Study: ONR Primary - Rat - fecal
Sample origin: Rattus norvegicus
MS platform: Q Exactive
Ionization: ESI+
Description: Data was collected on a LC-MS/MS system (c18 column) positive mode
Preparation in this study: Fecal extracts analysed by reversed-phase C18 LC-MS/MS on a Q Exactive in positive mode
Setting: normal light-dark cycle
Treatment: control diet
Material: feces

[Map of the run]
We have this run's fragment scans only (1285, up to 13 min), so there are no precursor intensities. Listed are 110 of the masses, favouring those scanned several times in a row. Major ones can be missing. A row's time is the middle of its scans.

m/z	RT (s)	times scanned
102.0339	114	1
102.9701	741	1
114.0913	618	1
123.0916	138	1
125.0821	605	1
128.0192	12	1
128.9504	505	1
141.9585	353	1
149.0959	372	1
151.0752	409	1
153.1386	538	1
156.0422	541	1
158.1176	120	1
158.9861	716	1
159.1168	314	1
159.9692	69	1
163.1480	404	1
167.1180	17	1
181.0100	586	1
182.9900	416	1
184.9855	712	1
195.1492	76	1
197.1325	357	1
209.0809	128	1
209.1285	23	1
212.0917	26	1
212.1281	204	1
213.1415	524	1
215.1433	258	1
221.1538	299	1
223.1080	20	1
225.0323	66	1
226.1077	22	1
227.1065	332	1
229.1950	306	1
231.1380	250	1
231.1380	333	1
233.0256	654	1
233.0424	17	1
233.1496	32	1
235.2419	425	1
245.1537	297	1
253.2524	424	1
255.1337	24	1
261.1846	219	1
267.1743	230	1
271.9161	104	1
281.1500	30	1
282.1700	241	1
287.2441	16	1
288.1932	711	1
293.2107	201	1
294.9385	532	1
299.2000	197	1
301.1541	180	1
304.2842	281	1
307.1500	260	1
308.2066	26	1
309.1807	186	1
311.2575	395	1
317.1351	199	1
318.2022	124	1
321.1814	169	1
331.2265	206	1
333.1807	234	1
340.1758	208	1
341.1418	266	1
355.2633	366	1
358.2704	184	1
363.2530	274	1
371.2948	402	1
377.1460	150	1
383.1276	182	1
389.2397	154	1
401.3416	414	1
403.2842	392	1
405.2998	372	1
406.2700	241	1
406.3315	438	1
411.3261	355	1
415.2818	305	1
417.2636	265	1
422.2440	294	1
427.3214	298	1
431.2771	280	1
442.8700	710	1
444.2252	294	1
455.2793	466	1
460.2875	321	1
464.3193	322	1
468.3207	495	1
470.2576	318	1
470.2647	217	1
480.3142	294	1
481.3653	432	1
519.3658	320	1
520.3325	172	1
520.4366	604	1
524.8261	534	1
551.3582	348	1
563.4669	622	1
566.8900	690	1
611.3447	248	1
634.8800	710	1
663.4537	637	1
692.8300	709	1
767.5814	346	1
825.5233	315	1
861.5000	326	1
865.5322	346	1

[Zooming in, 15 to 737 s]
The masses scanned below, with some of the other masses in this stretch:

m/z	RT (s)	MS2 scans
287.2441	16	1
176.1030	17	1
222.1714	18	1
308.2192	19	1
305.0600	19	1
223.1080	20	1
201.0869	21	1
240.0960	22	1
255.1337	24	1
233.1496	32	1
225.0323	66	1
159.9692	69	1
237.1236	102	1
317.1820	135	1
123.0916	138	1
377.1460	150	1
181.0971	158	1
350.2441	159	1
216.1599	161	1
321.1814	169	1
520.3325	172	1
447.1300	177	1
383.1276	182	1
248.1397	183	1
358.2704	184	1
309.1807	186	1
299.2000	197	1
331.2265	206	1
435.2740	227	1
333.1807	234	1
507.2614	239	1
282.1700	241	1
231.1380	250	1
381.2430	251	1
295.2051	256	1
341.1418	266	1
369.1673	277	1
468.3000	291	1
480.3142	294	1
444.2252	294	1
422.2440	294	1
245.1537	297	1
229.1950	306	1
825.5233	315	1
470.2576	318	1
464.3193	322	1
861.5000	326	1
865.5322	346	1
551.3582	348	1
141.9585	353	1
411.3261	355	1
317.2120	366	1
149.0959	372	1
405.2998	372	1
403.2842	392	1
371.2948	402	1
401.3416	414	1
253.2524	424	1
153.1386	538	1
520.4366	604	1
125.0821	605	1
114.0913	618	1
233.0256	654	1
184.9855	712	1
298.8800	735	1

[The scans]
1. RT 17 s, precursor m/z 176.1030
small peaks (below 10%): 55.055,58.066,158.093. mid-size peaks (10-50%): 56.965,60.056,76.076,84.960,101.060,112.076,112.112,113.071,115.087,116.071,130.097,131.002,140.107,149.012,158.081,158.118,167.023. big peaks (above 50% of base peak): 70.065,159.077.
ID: Ion C6H14N3O3+, likely [M+H]+ of C6H13N3O3; structure open. Confidence 0.72. Likely class: Carboxylic acids and derivatives.
Possible structures for C6H13N3O3 [M+H]+ (probability):
26% Citrulline, NC(=O)NCCCC(N)C(=O)O
9% 5-Guanidino-2-hydroxypentanoic acid, N=C(N)NCCCC(O)C(=O)O
4% 5-amino-2-(carbamoylamino)pentanoic acid, NCCCC(NC(N)=O)C(=O)O
61% none of these
Peak assignments:
m/z 159.077 C6H11N2O3+ (NH3 lost)
m/z 158.093 C6H12N3O2+ (H2O lost)
m/z 130.097 C5H12N3O+ (CH2O2 lost)
m/z 116.071 C5H10NO2+ (CH4N2O lost)
m/z 115.087 C5H11N2O+ (CH3NO2 lost)
m/z 113.071 C5H9N2O+ (CH5NO2 lost)
m/z 101.060 C5H9O2+ (CH5N3O lost)
m/z 76.076 C3H10NO+
m/z 70.065 C4H8N+
m/z 58.066 C3H8N+
m/z 55.055 C4H7+

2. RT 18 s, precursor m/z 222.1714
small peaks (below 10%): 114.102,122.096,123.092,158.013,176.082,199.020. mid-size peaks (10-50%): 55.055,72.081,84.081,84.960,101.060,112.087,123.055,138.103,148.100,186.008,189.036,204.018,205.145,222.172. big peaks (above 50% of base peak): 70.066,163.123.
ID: The ion is C11H20N5+. Confidence 0.98.
Peak assignments:
m/z 222.172 C11H20N5+ precursor
m/z 205.145 C11H17N4+ (NH3 lost)
m/z 163.123 C10H15N2+ (CH5N3 lost)
m/z 148.100 C9H12N2+•
m/z 138.103 C7H12N3+ (C4H8N2 lost)
m/z 123.092 C7H11N2+ (C4H9N3 lost)
m/z 122.096 C8H12N+
m/z 114.102 C5H12N3+
m/z 112.087 C5H10N3+
m/z 84.081 C5H10N+
m/z 72.081 C4H10N+
m/z 70.066 C4H8N+
m/z 55.055 C4H7+

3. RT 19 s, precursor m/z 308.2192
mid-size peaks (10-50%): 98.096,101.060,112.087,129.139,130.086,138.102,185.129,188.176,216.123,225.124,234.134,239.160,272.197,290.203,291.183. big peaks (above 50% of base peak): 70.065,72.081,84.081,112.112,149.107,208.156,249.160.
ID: Ion formula probably C13H30N3O5+. This scan alone may not settle the call. Confidence 0.70.
Peak assignments:
m/z 272.197 C13H26N3O3+ (2 H2O lost)
m/z 239.160 C9H23N2O5+ (C4H7N lost)
m/z 234.134 C10H20NO5+ (C3H10N2 lost)
m/z 216.123 C10H18NO4+
m/z 208.156 C12H20N2O+•
m/z 188.176 C9H22N3O+
m/z 149.107 C9H13N2+
m/z 138.102 C7H12N3+
m/z 130.086 C6H12NO2+
m/z 129.139 C7H17N2+
m/z 112.112 C7H14N+
m/z 112.087 C5H10N3+
m/z 101.060 C5H9O2+
m/z 98.096 C6H12N+
m/z 84.081 C5H10N+
m/z 72.081 C4H10N+
m/z 70.065 C4H8N+

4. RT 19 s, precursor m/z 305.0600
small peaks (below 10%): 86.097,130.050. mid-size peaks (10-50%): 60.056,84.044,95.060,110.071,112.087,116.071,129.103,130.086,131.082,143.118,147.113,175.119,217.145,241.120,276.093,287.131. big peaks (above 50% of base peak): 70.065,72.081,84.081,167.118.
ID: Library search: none. Formula: undetermined. Small ions: 131.082 C5H11N2O2+, 130.050 C5H8NO3+, 116.071 C5H10NO2+, 95.060 C5H7N2+, 86.097 C5H12N+, 84.081 C5H10N+, 84.044 C4H6NO+, 72.081 C4H10N+, 70.065 C4H8N+.

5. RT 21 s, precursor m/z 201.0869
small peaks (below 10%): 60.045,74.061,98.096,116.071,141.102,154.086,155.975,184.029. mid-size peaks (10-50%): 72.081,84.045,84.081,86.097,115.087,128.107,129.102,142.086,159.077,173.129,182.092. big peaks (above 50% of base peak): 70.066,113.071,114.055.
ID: The ion is C8H13N2O4+. Confidence 0.99.
Peak assignments:
m/z 159.077 C6H11N2O3+ (C2H2O lost)
m/z 142.086 C7H12NO2+ (CHNO2 lost)
m/z 129.102 C6H13N2O+ (C2O3 lost)
m/z 116.071 C5H10NO2+ (C3H3NO2 lost)
m/z 115.087 C5H11N2O+ (C3H2O3 lost)
m/z 114.055 C5H8NO2+ (C3H5NO2 lost)
m/z 113.071 C5H9N2O+ (C3H4O3 lost)
m/z 98.096 C6H12N+
m/z 86.097 C5H12N+
m/z 84.081 C5H10N+
m/z 84.045 C4H6NO+
m/z 74.061 C3H8NO+
m/z 72.081 C4H10N+
m/z 70.066 C4H8N+
m/z 60.045 C2H6NO+

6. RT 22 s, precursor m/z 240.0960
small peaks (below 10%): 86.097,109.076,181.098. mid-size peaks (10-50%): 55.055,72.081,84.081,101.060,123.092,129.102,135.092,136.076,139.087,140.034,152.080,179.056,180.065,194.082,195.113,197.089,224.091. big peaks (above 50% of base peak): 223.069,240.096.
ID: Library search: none. Formula: undetermined. Neutral losses: NH3 to 223.069, HNCO to 197.089. Small ions: 140.034 C6H6NO3+, 139.087 C7H11N2O+, 123.092 C7H11N2+, 109.076 C6H9N2+, 101.060 C5H9O2+, 86.097 C5H12N+, 84.081 C5H10N+, 72.081 C4H10N+, 55.055 C4H7+.

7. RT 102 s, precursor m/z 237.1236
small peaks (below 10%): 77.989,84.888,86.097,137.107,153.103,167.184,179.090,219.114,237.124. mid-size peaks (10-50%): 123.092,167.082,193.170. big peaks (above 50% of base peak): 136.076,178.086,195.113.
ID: Ion formula probably C12H17N2O3+. Another ion of the same compound would help confirm this. Confidence 0.59.
Peak assignments:
m/z 237.124 C12H17N2O3+ precursor
m/z 219.114 C12H15N2O2+ (H2O lost)
m/z 195.113 C10H15N2O2+ (C2H2O lost)
m/z 178.086 C10H12NO2+ (C2H5NO lost)
m/z 167.082 C8H11N2O2+ (C4H6O lost)
m/z 136.076 C8H10NO+
m/z 123.092 C7H11N2+

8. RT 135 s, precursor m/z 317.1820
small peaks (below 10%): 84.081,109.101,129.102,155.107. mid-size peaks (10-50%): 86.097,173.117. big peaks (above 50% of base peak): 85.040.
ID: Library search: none. Tentative formulas, best first: C13H25N4O5+ 0.65. Top candidate: [M+H]+ of C13H24N4O5. If C13H25N4O5+: assigned ions: 173.117 C9H17O3+, 86.097 C5H12N+, 85.040 C3H5N2O+.

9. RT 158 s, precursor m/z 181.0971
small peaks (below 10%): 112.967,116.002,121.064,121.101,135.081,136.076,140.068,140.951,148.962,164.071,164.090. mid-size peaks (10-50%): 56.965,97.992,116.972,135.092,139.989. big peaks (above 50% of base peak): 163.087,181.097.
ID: The ion is C9H13N2O2+. Confidence 0.99.
Peak assignments:
m/z 181.097 C9H13N2O2+ precursor
m/z 164.071 C9H10NO2+ (NH3 lost)
m/z 163.087 C9H11N2O+ (H2O lost)
m/z 136.076 C8H10NO+ (CH3NO lost)
m/z 135.092 C8H11N2+ (CH2O2 lost)

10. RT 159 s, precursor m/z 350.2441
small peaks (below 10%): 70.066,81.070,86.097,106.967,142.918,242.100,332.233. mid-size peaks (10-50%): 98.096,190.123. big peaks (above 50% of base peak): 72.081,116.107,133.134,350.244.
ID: Ion C19H32N3O3+, likely [M+H]+ of C19H31N3O3; structure open. Confidence 0.96.
Peak assignments:
m/z 350.244 C19H32N3O3+ precursor
m/z 190.123 C12H16NO+
m/z 133.134 C6H17N2O+
m/z 116.107 C6H14NO+
m/z 98.096 C6H12N+
m/z 86.097 C5H12N+
m/z 72.081 C4H10N+

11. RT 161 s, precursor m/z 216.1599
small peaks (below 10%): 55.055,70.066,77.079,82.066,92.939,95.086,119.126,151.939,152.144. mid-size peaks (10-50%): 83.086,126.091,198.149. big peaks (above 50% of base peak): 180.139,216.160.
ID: The ion is C11H22NO3+. Confidence 1.00.
Peak assignments:
m/z 216.160 C11H22NO3+ precursor
m/z 198.149 C11H20NO2+ (H2O lost)
m/z 180.139 C11H18NO+ (2 H2O lost)
m/z 152.144 C10H18N+ (CH2O2 + H2O lost)
m/z 126.091 C7H12NO+ (C4H10O2 lost)
m/z 95.086 C7H11+
m/z 83.086 C6H11+
m/z 82.066 C5H8N+
m/z 70.066 C4H8N+
m/z 55.055 C4H7+

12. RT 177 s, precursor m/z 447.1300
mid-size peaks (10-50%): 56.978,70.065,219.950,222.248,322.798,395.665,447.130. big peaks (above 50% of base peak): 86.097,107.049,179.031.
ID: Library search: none. Formula: undetermined. Small ions: 107.049 C7H7O+, 86.097 C5H12N+, 70.065 C4H8N+.

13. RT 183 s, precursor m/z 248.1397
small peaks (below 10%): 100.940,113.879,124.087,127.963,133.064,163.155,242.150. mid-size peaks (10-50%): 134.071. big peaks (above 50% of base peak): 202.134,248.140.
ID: Ion C13H18N3O2+, likely [M+H]+ of C13H17N3O2; structure open. Confidence 0.95. Likely class: Carboxylic acids and derivatives.
Possible structures for C13H17N3O2 [M+H]+ (probability):
21% 2-(1H-benzimidazol-2-ylamino)-3-methylpentanoic acid, CCC(C)C(Nc1nc2ccccc2[nH]1)C(=O)O
7% 2-(1H-benzimidazol-2-ylamino)-4-methylpentanoic acid, CC(C)CC(Nc1nc2ccccc2[nH]1)C(=O)O
72% none of these
Peak assignments:
m/z 248.140 C13H18N3O2+ precursor
m/z 202.134 C12H16N3+ (CH2O2 lost)
m/z 134.071 C7H8N3+
m/z 133.064 C7H7N3+•
m/z 124.087 C6H10N3+

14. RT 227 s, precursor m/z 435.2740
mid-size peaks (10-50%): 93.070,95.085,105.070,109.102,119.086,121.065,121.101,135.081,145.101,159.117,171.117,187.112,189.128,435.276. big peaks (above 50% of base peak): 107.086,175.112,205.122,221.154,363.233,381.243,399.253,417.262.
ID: The ion is C25H39O6+. Confidence 0.99.
Peak assignments:
m/z 435.276 C25H39O6+ precursor
m/z 399.253 C25H35O4+ (2 H2O lost)
m/z 381.243 C25H33O3+ (3 H2O lost)
m/z 363.233 C25H31O2+
m/z 221.154 C14H21O2+
m/z 205.122 C13H17O2+
m/z 189.128 C13H17O+
m/z 187.112 C13H15O+
m/z 175.112 C12H15O+
m/z 171.117 C13H15+
m/z 159.117 C12H15+
m/z 145.101 C11H13+
m/z 135.081 C9H11O+
m/z 121.101 C9H13+
m/z 121.065 C8H9O+
m/z 119.086 C9H11+
m/z 109.102 C8H13+
m/z 107.086 C8H11+
m/z 105.070 C8H9+
m/z 95.085 C7H11+
m/z 93.070 C7H9+

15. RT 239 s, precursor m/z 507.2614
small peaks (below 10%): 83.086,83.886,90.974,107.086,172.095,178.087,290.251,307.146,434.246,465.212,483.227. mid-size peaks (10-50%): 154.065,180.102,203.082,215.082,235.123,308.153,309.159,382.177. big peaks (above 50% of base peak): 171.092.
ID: Ion formula probably C28H35N4O5+. Confidence 0.54.
Peak assignments:
m/z 382.177 C21H24N3O4+
m/z 309.159 C19H21N2O2+
m/z 308.153 C19H20N2O2+•
m/z 235.123 C16H15N2+
m/z 215.082 C12H11N2O2+
m/z 203.082 C11H11N2O2+
m/z 180.102 C10H14NO2+
m/z 178.087 C10H12NO2+
m/z 171.092 C11H11N2+
m/z 154.065 C11H8N+

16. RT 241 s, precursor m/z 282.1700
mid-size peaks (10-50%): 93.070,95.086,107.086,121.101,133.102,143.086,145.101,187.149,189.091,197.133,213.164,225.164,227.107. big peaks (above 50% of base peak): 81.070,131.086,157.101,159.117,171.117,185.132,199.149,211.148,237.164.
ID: Ion C15H24NO4+, likely [M+NH4]+ of C15H20O4; structure open. Confidence 0.96.
Peak assignments:
m/z 189.091 C12H13O2+
m/z 187.149 C14H19+ (CH5NO4 lost)
m/z 185.132 C14H17+
m/z 171.117 C13H15+
m/z 159.117 C12H15+
m/z 157.101 C12H13+
m/z 145.101 C11H13+
m/z 143.086 C11H11+
m/z 133.102 C10H13+
m/z 131.086 C10H11+
m/z 121.101 C9H13+
m/z 107.086 C8H11+
m/z 95.086 C7H11+
m/z 93.070 C7H9+
m/z 81.070 C6H9+

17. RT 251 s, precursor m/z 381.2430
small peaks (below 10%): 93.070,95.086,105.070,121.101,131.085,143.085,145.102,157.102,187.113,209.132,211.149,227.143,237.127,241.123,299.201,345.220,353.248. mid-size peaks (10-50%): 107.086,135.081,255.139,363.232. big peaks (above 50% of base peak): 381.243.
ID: Ion formula probably C25H33O3+. Confidence 0.88.
Peak assignments:
m/z 381.243 C25H33O3+ precursor
m/z 363.232 C25H31O2+ (H2O lost)
m/z 353.248 C24H33O2+ (CO lost)
m/z 345.220 C25H29O+ (2 H2O lost)
m/z 299.201 C20H27O2+ (C5H6O lost)
m/z 255.139 C17H19O2+
m/z 241.123 C16H17O2+
m/z 237.127 C17H17O+
m/z 227.143 C16H19O+
m/z 211.149 C16H19+
m/z 209.132 C16H17+
m/z 145.102 C11H13+
m/z 143.085 C11H11+
m/z 135.081 C9H11O+
m/z 131.085 C10H11+
m/z 121.101 C9H13+
m/z 107.086 C8H11+
m/z 105.070 C8H9+
m/z 95.086 C7H11+
m/z 93.070 C7H9+

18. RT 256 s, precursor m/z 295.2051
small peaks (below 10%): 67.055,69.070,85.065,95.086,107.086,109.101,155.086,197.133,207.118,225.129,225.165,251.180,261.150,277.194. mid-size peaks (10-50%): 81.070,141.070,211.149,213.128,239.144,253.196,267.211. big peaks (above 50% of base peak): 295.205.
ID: The ion is C21H27O+. Confidence 0.92.
Peak assignments:
m/z 295.205 C21H27O+ precursor
m/z 267.211 C20H27+ (CO lost)
m/z 253.196 C19H25+ (C2H2O lost)
m/z 251.180 C19H23+ (C2H4O lost)
m/z 239.144 C17H19O+ (C4H8 lost)
m/z 225.165 C17H21+ (C4H6O lost)
m/z 225.129 C16H17O+ (C5H10 lost)
m/z 213.128 C15H17O+ (C6H10 lost)
m/z 207.118 C16H15+ (C5H12O lost)
m/z 197.133 C15H17+ (C6H10O lost)
m/z 155.086 C12H11+
m/z 141.070 C11H9+
m/z 109.101 C8H13+
m/z 107.086 C8H11+
m/z 95.086 C7H11+
m/z 85.065 C5H9O+
m/z 81.070 C6H9+
m/z 69.070 C5H9+
m/z 67.055 C5H7+

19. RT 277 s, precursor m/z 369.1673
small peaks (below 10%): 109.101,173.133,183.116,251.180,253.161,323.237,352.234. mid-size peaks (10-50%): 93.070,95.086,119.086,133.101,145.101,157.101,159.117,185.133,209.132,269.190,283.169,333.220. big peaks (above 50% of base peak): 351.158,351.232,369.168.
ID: Ion C20H26NaO5+, likely [M+Na]+ of C20H26O5; structure open. Confidence 0.88.
Peak assignments:
m/z 369.168 C20H26NaO5+ precursor
m/z 351.158 C20H24NaO4+ (H2O lost)
m/z 283.169 C19H23O2+ (CH3NaO3 lost)
m/z 251.180 C19H23+
m/z 209.132 C16H17+
m/z 185.133 C14H17+
m/z 183.116 C14H15+
m/z 173.133 C13H17+
m/z 159.117 C12H15+
m/z 157.101 C12H13+
m/z 145.101 C11H13+
m/z 133.101 C10H13+
m/z 119.086 C9H11+
m/z 109.101 C8H13+
m/z 95.086 C7H11+
m/z 93.070 C7H9+

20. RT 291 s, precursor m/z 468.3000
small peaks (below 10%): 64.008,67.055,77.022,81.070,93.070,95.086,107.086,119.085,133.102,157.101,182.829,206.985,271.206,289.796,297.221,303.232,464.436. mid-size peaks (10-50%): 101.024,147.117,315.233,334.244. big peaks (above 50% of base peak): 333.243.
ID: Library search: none. Formula: undetermined. Small ions: 157.101 C12H13+, 147.117 C11H15+, 107.086 C8H11+, 101.024 C4H5O3+, 93.070 C7H9+.

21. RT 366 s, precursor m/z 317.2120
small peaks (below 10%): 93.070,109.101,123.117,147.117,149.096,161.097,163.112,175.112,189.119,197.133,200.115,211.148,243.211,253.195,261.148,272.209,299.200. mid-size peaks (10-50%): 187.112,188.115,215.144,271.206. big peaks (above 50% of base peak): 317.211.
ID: Ion C20H29O3+, likely [M+H]+ of C20H28O3; structure open. Confidence 0.86.
Peak assignments:
m/z 317.211 C20H29O3+ precursor
m/z 299.200 C20H27O2+ (H2O lost)
m/z 271.206 C19H27O+ (CH2O2 lost)
m/z 261.148 C16H21O3+ (C4H8 lost)
m/z 253.195 C19H25+ (CH2O2 + H2O lost)
m/z 243.211 C18H27+ (C2H2O3 lost)
m/z 215.144 C15H19O+
m/z 211.148 C16H19+
m/z 197.133 C15H17+
m/z 187.112 C13H15O+
m/z 175.112 C12H15O+
m/z 163.112 C11H15O+
m/z 161.097 C11H13O+
m/z 149.096 C10H13O+
m/z 147.117 C11H15+
m/z 123.117 C9H15+
m/z 109.101 C8H13+
m/z 93.070 C7H9+

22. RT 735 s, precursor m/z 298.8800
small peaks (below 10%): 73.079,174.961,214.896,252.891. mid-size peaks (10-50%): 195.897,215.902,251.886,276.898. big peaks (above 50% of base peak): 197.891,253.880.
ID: Likely inorganic or metal-containing ion. Confidence 0.80.

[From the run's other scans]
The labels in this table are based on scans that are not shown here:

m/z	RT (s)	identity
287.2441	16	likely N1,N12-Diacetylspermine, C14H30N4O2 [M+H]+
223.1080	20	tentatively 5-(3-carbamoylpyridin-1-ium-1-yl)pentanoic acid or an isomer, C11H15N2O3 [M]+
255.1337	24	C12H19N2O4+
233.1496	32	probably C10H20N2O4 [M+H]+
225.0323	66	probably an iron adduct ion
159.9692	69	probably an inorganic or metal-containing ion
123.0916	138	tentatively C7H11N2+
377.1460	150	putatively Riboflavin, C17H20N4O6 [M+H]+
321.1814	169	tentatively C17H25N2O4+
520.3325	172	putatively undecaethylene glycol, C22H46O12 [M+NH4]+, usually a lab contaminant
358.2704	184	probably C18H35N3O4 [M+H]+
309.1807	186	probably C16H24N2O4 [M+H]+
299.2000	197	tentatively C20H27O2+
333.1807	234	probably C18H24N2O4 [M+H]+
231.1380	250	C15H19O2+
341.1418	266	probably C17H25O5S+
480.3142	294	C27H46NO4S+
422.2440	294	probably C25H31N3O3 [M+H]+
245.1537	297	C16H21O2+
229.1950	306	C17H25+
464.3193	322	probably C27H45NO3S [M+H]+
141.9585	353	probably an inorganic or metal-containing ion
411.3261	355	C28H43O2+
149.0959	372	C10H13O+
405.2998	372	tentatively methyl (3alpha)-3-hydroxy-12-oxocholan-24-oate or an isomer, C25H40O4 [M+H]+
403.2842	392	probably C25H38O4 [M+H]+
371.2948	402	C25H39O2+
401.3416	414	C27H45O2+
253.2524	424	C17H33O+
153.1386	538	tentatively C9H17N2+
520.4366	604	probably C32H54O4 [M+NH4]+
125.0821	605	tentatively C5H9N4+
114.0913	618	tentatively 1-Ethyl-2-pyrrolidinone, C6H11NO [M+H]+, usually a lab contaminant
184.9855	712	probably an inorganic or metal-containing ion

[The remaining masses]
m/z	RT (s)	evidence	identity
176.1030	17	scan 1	probably C6H13N3O3 [M+H]+
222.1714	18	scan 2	C11H20N5+
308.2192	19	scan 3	tentatively C13H30N3O5+
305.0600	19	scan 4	unlabelled
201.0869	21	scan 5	C8H13N2O4+
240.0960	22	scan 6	unlabelled
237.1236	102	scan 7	tentatively C12H17N2O3+
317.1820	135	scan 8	unlabelled
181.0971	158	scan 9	C9H13N2O2+
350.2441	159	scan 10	probably C19H31N3O3 [M+H]+
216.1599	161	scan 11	C11H22NO3+
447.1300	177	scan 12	unlabelled
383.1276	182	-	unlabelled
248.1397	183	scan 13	probably C13H17N3O2 [M+H]+
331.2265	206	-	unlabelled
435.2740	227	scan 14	C25H39O6+
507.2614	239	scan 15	tentatively C28H35N4O5+
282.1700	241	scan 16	probably C15H20O4 [M+NH4]+
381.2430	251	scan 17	tentatively C25H33O3+
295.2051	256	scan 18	C21H27O+
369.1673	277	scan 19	probably C20H26O5 [M+Na]+
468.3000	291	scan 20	unlabelled
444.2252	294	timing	probably [M+Na]+ of the molecule that gives 422.2440 (C25H31N3O3)
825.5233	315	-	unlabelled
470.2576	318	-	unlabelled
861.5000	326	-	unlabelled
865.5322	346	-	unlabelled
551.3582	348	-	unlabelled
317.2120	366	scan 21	probably C20H28O3 [M+H]+
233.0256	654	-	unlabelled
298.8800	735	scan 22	probably an inorganic or metal-containing ion

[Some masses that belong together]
- At 294 s, 2 masses probably come from one molecule, C25H31N3O3: 422.2440 [M+H]+ and 444.2252 [M+Na]+.